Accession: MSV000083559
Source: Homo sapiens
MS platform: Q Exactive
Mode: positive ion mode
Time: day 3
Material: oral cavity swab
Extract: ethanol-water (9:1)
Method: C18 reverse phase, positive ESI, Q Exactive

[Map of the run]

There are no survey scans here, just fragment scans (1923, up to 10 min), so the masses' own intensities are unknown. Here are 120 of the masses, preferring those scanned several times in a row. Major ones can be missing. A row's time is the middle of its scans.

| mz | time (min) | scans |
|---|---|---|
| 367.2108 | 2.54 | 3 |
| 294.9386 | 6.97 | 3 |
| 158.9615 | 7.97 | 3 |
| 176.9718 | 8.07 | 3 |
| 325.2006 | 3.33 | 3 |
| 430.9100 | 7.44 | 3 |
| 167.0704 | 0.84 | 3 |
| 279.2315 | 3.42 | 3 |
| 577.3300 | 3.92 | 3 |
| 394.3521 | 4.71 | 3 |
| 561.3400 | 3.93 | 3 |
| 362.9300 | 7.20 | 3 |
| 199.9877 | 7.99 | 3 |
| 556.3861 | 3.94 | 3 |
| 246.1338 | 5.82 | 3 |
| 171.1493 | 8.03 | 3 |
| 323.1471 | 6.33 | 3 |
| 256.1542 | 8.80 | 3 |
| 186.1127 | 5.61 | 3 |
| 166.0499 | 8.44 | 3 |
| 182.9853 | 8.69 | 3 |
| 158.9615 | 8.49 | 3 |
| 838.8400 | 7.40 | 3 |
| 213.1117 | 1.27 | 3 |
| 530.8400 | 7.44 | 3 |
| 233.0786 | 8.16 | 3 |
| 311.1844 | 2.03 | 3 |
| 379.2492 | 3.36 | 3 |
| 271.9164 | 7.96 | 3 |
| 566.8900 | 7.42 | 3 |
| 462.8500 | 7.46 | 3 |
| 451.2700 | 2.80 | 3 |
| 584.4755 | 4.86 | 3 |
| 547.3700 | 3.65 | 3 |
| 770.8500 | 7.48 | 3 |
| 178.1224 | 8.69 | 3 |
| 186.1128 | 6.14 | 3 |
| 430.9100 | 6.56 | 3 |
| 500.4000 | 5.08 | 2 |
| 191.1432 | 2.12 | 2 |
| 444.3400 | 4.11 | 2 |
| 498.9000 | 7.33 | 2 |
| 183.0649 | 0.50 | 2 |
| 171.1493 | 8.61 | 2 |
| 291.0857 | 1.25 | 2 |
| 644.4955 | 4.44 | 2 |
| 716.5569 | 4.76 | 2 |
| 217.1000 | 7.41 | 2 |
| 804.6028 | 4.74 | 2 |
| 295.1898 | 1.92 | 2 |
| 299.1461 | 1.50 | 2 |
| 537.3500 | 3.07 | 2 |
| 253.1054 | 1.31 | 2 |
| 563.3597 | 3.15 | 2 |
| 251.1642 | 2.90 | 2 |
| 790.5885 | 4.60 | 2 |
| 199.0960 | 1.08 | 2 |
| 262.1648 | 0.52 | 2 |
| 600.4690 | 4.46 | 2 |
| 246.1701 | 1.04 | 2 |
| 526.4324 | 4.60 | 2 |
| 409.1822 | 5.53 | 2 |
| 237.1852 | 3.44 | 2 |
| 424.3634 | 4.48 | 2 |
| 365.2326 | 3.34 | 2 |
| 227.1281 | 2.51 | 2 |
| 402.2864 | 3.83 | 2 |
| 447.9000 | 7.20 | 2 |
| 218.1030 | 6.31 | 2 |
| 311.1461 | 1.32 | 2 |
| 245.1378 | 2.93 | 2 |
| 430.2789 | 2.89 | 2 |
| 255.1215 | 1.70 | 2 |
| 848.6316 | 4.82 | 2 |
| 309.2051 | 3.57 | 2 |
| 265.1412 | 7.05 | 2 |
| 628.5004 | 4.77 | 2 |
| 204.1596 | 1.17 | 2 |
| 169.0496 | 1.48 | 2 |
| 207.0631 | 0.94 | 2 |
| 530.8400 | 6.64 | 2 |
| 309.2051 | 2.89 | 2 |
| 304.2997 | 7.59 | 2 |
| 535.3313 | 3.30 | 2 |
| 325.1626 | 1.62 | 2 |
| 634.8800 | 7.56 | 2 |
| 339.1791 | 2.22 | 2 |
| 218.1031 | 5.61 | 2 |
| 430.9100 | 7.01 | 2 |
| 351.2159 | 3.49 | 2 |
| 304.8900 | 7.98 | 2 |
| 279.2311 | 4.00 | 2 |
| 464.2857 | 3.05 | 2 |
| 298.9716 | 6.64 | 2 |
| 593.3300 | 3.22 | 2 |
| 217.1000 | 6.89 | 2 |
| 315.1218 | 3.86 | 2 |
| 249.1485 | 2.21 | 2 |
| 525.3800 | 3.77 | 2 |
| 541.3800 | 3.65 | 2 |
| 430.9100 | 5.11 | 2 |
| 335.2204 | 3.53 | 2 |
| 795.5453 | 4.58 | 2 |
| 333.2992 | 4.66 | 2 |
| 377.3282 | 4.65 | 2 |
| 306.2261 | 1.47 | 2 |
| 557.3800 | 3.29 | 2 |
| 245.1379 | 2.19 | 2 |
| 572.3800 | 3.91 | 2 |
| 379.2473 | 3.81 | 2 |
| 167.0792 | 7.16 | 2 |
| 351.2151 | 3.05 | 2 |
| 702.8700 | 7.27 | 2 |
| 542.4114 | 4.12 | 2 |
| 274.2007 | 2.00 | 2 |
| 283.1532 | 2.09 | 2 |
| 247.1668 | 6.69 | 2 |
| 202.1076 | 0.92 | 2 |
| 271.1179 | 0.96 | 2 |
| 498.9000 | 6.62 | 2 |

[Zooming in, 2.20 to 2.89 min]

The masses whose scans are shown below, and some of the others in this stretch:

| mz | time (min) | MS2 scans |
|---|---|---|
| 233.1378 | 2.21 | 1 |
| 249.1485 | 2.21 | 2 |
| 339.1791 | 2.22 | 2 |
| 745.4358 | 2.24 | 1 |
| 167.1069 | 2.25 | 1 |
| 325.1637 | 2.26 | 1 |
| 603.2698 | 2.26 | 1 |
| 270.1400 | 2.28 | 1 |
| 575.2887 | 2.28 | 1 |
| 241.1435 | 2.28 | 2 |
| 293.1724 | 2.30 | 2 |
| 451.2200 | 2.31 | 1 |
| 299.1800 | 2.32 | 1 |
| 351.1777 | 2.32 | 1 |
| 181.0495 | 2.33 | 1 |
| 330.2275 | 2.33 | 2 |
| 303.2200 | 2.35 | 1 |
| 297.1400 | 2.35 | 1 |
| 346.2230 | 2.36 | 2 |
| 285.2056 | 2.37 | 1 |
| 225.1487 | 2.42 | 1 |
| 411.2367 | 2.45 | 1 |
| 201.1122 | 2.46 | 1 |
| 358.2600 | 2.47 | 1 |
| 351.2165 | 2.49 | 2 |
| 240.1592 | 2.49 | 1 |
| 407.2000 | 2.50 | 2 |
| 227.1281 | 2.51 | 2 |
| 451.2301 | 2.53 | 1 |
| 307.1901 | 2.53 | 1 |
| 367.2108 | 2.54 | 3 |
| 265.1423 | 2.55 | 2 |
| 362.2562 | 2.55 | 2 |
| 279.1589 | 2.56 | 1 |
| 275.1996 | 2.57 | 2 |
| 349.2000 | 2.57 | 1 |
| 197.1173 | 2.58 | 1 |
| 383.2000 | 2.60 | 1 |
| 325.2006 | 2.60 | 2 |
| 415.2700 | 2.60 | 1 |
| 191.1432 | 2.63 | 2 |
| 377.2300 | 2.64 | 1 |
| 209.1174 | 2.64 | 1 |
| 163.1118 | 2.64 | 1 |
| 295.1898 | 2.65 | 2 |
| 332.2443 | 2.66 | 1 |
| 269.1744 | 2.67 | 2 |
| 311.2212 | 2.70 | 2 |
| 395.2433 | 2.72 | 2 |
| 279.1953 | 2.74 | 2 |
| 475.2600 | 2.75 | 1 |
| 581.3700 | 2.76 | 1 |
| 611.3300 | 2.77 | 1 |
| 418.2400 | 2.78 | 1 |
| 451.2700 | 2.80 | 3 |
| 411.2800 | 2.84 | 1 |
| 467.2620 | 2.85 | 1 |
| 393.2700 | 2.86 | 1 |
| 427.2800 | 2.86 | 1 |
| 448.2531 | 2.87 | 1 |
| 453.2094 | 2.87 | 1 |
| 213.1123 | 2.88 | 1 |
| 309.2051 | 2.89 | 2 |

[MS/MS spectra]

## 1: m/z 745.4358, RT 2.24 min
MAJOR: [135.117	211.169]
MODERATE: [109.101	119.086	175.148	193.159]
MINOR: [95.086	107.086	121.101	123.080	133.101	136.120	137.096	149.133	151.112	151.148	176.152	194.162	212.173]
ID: Tentative composition C38H65O14+.
Ranked candidates for C19H32O7 [2M+H]+: CC1=CC(=O)CC(C)(C)C1CCC(C)OC1OC(CO)C(O)C(O)C1O: 0.14; none of these: 0.86

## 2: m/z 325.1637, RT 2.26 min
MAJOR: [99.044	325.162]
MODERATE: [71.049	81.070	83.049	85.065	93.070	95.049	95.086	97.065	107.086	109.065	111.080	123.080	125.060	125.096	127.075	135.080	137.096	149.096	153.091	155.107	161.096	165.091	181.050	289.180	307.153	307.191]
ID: Candidate ion formulas, none certain: C17H25O6+, score 0.86. Top candidate: [M+H]+ of C17H24O6. Under C17H25O6+: assigned ions: 181.050 C9H9O4+, 109.065 C7H9O+, 99.044 C5H7O2+, 95.049 C6H7O+. Losses from the precursor: H2O to 307.153.

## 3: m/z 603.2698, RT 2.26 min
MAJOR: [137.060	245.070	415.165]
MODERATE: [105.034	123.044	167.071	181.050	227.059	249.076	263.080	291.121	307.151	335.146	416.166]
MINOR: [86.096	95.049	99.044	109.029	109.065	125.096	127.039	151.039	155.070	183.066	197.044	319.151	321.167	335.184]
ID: Small ions: 123.044 C7H7O2+, 109.065 C7H9O+, 109.029 C6H5O2+, 99.044 C5H7O2+, 95.049 C6H7O+.

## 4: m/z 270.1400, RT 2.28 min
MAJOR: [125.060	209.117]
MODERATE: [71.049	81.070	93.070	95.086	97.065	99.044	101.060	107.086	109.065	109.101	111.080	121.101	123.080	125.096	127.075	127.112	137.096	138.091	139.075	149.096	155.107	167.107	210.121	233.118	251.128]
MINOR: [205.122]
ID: Unassigned.

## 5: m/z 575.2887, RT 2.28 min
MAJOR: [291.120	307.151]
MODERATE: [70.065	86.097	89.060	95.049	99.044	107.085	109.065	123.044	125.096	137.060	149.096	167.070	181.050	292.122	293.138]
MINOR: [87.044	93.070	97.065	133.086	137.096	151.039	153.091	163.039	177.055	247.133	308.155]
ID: Small ions: 109.065 C7H9O+, 99.044 C5H7O2+, 95.049 C6H7O+, 89.060 C4H9O2+, 86.097 C5H12N+.

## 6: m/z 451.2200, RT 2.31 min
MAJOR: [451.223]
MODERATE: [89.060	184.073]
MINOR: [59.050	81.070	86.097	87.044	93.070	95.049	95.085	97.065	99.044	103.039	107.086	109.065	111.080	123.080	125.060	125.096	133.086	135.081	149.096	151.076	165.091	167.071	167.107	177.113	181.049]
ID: Small ions: 133.086 C6H13O3+, 109.065 C7H9O+, 95.049 C6H7O+, 89.060 C4H9O2+, 87.044 C4H7O2+.

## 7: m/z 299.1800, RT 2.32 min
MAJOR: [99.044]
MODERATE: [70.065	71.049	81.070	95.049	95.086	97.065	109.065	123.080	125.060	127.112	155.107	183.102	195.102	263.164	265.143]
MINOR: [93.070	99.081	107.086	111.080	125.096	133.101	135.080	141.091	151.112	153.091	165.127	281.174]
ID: Small ions: 155.107 C9H15O2+, 127.112 C8H15O+, 125.060 C7H9O2+, 99.044 C5H7O2+, 71.049 C4H7O+.

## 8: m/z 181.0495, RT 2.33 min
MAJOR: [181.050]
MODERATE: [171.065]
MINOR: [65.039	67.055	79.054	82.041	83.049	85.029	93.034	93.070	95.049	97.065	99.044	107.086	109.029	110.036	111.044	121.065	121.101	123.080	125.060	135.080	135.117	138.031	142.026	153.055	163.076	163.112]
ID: Assigned ions: 97.065 C6H9O+, 95.049 C6H7O+, 85.029 C4H5O2+, 65.039 C5H5+. [M+H-H2O]+ of C9H10O5; best candidate, uncertain: Syringic acid, COc1cc(C(=O)O)cc(OC)c1O.
Ranked candidates for C9H10O5 [M+H-H2O]+: Syringic acid, COc1cc(C(=O)O)cc(OC)c1O: 0.56; 3-Hydroxy-4,5-dimethoxybenzoic acid, COc1cc(C(=O)O)cc(O)c1OC: 0.05; none of these: 0.39

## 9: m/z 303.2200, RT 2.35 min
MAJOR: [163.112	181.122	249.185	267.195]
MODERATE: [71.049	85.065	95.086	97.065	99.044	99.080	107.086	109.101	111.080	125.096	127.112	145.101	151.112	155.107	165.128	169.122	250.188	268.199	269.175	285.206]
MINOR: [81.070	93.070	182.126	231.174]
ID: Small ions: 127.112 C8H15O+, 99.044 C5H7O2+, 97.065 C6H9O+, 85.065 C5H9O+, 71.049 C4H7O+.

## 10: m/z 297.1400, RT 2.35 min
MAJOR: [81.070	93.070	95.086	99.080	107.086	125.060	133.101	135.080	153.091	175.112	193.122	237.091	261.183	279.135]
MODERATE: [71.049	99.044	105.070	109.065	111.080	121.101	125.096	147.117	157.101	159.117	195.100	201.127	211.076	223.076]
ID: Small ions: 133.101 C10H13+, 107.086 C8H11+, 95.086 C7H11+, 93.070 C7H9+, 81.070 C6H9+.

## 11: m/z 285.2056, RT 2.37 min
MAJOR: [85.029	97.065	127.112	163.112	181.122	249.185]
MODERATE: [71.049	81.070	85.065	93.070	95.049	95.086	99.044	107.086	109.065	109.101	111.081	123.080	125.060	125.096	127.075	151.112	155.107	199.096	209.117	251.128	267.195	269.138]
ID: Fragments: 249.185 C16H25O2+, 181.122 C11H17O2+, 127.112 C8H15O+, 107.086 C8H11+, 97.065 C6H9O+, 85.029 C4H5O2+. Composition C16H29O4+; not identified further.

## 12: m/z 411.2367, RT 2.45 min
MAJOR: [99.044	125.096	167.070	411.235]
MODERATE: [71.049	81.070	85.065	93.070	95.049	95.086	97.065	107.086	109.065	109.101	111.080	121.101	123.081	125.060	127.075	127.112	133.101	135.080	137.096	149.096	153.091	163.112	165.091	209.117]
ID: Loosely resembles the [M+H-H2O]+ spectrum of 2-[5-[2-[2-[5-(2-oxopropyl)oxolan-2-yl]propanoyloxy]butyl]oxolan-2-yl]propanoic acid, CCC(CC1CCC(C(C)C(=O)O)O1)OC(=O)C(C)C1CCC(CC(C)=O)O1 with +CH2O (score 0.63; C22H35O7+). Candidate ion formulas, none certain: C22H35O7+, score 0.43. Small ions: 109.065 C7H9O+, 107.086 C8H11+, 99.044 C5H7O2+, 95.049 C6H7O+, 85.065 C5H9O+.

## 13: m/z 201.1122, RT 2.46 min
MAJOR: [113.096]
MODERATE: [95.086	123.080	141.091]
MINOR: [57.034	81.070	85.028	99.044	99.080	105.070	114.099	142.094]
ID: Likely formula C10H16O4 ([M+H]+, ion C10H17O4+).

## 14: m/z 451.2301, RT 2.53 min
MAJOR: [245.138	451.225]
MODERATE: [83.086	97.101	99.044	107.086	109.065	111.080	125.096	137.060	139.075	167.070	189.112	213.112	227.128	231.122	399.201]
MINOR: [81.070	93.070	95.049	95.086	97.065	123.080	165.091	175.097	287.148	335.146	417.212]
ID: Candidate ion formulas, none certain: C22H36NaO8+, score 0.27. Small ions: 111.080 C7H11O+, 109.065 C7H9O+, 99.044 C5H7O2+, 97.101 C7H13+, 83.086 C6H11+.

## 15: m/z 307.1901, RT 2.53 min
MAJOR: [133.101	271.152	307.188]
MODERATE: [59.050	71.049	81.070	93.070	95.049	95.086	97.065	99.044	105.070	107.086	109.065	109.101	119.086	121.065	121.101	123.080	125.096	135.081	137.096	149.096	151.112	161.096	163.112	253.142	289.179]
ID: Losses from the precursor: H2O to 289.179. Small ions: 151.112 C10H15O+, 133.101 C10H13+, 109.101 C8H13+, 109.065 C7H9O+, 99.044 C5H7O2+.

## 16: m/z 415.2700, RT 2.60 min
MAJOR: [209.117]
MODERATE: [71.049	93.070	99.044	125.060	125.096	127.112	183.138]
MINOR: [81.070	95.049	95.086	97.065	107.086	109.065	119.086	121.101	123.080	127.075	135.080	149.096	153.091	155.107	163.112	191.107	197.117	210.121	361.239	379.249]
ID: Candidate ion formulas, none certain: C22H39O7+, score 0.64. Top candidate: [M+H]+ of C22H38O7. Under C22H39O7+: peaks explained: 209.117 C12H17O3+, 183.138 C11H19O2+, 125.060 C7H9O2+, 99.044 C5H7O2+. Losses from the precursor: 2 H2O to 379.249, 3 H2O to 361.239.

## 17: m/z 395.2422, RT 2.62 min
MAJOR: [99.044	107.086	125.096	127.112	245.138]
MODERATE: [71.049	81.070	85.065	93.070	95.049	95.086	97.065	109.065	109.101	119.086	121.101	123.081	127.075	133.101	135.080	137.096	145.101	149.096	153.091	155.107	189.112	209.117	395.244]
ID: Tentative composition C22H35O6+.
Ranked candidates for C22H34O6 [M+H]+: CC1(C)OC2(CCC(C)(C3CCC(C4(C)CCC(=O)O4)O3)O2)C2(C)CCC1O2: 0.23; none of these: 0.77

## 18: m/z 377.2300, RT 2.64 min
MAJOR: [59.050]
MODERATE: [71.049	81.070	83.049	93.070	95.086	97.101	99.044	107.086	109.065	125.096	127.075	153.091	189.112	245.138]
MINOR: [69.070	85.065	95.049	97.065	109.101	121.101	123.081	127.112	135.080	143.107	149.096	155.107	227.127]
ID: Tentative composition C20H34NaO5+. Another ion of the same compound would help confirm this.

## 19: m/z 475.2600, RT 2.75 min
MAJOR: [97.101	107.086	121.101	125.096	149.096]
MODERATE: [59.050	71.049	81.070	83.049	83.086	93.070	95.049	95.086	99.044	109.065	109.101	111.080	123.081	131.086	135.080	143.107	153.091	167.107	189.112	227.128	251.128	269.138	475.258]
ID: Candidate ion formulas, none certain: C29H35N2O4+, score 0.17. Small ions: 107.086 C8H11+, 99.044 C5H7O2+, 97.101 C7H13+, 93.070 C7H9+, 59.050 C3H7O+.

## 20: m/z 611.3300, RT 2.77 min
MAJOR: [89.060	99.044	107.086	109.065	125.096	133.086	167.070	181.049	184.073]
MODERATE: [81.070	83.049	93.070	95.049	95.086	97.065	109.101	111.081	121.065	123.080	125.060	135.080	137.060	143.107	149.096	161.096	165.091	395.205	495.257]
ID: Candidate ion formulas, none certain: C32H48N2NaO8+, score 0.12; C28H51O14+, score 0.09. Small ions: 133.086 C6H13O3+, 109.065 C7H9O+, 107.086 C8H11+, 99.044 C5H7O2+, 89.060 C4H9O2+.

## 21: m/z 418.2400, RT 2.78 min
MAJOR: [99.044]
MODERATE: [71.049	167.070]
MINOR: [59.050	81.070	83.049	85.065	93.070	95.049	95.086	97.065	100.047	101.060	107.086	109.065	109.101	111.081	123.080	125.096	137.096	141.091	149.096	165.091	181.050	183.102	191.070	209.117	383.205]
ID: Tentative composition C24H36NO3S+. Another ion of the same compound would help confirm this.

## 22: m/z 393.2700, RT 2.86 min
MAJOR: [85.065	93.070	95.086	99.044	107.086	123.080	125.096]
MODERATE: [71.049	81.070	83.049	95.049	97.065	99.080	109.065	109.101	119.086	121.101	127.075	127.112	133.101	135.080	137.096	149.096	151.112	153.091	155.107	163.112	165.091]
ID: Candidate ion formulas, none certain: C17H37N4O6+, score 0.12. Small ions: 107.086 C8H11+, 99.044 C5H7O2+, 95.086 C7H11+, 93.070 C7H9+, 85.065 C5H9O+.

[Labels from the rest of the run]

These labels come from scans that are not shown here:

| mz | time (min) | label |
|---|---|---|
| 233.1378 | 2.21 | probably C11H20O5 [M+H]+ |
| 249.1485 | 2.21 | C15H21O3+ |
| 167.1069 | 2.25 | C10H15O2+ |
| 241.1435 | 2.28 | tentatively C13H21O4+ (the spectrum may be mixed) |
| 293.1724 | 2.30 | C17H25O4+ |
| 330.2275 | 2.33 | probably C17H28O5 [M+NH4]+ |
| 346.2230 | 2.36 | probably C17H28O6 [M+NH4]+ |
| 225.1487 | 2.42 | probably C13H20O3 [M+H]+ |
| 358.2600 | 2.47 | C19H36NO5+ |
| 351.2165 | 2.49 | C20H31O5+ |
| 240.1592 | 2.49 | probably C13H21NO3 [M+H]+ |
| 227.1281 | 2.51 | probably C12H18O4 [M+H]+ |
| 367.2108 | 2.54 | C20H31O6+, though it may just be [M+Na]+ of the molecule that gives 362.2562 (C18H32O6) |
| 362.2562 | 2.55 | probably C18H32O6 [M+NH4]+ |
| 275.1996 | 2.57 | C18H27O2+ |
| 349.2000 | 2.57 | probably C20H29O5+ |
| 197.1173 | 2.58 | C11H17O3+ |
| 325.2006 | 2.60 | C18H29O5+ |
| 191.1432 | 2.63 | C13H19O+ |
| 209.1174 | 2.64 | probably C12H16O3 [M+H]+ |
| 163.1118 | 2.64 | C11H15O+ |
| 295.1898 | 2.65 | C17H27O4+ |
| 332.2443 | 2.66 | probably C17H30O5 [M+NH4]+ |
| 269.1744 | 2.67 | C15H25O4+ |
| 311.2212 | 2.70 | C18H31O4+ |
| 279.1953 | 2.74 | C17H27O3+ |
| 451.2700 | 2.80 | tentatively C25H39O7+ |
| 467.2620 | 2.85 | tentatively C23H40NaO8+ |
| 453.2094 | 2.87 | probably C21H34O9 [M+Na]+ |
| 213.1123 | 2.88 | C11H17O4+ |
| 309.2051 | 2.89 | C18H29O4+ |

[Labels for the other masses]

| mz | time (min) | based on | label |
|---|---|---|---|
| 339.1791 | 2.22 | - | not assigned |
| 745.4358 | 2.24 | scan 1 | tentatively C38H65O14+ |
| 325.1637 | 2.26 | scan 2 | not assigned |
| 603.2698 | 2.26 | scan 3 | not assigned |
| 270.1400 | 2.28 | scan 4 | not assigned |
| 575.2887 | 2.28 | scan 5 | not assigned |
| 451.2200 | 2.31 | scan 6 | not assigned |
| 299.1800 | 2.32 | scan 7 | not assigned |
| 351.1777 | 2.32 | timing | probably [M+Na]+ of the molecule that gives 346.2230 (C17H28O6) |
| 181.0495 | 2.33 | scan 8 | tentatively Syringic acid, C9H10O5 [M+H-H2O]+ |
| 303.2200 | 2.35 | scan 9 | not assigned |
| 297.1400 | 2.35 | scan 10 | not assigned |
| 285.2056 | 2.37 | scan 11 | C16H29O4+ |
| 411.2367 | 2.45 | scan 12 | not assigned |
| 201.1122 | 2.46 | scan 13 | probably C10H16O4 [M+H]+ |
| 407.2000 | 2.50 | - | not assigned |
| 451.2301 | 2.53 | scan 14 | not assigned |
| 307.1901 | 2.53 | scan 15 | not assigned |
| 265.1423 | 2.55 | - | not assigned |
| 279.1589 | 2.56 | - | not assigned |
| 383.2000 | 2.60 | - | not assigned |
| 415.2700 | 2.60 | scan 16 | not assigned |
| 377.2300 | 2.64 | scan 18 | tentatively C20H34NaO5+ |
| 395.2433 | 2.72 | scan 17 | tentatively C22H35O6+ |
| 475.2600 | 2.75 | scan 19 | not assigned |
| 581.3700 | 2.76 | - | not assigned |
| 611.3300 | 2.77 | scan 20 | not assigned |
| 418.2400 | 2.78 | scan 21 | tentatively C24H36NO3S+ |
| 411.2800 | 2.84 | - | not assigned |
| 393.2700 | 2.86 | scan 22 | not assigned |
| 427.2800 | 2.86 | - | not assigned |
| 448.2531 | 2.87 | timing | probably [M+NH4]+ of the molecule that gives 453.2094 (C21H34O9) |

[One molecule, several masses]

- At 2.36 min, 2 masses probably come from one molecule, C17H28O6: 346.2230 [M+NH4]+ and 351.1777 [M+Na]+.
- At 2.87 min, 2 masses probably come from one molecule, C21H34O9: 453.2094 [M+Na]+ and 448.2531 [M+NH4]+.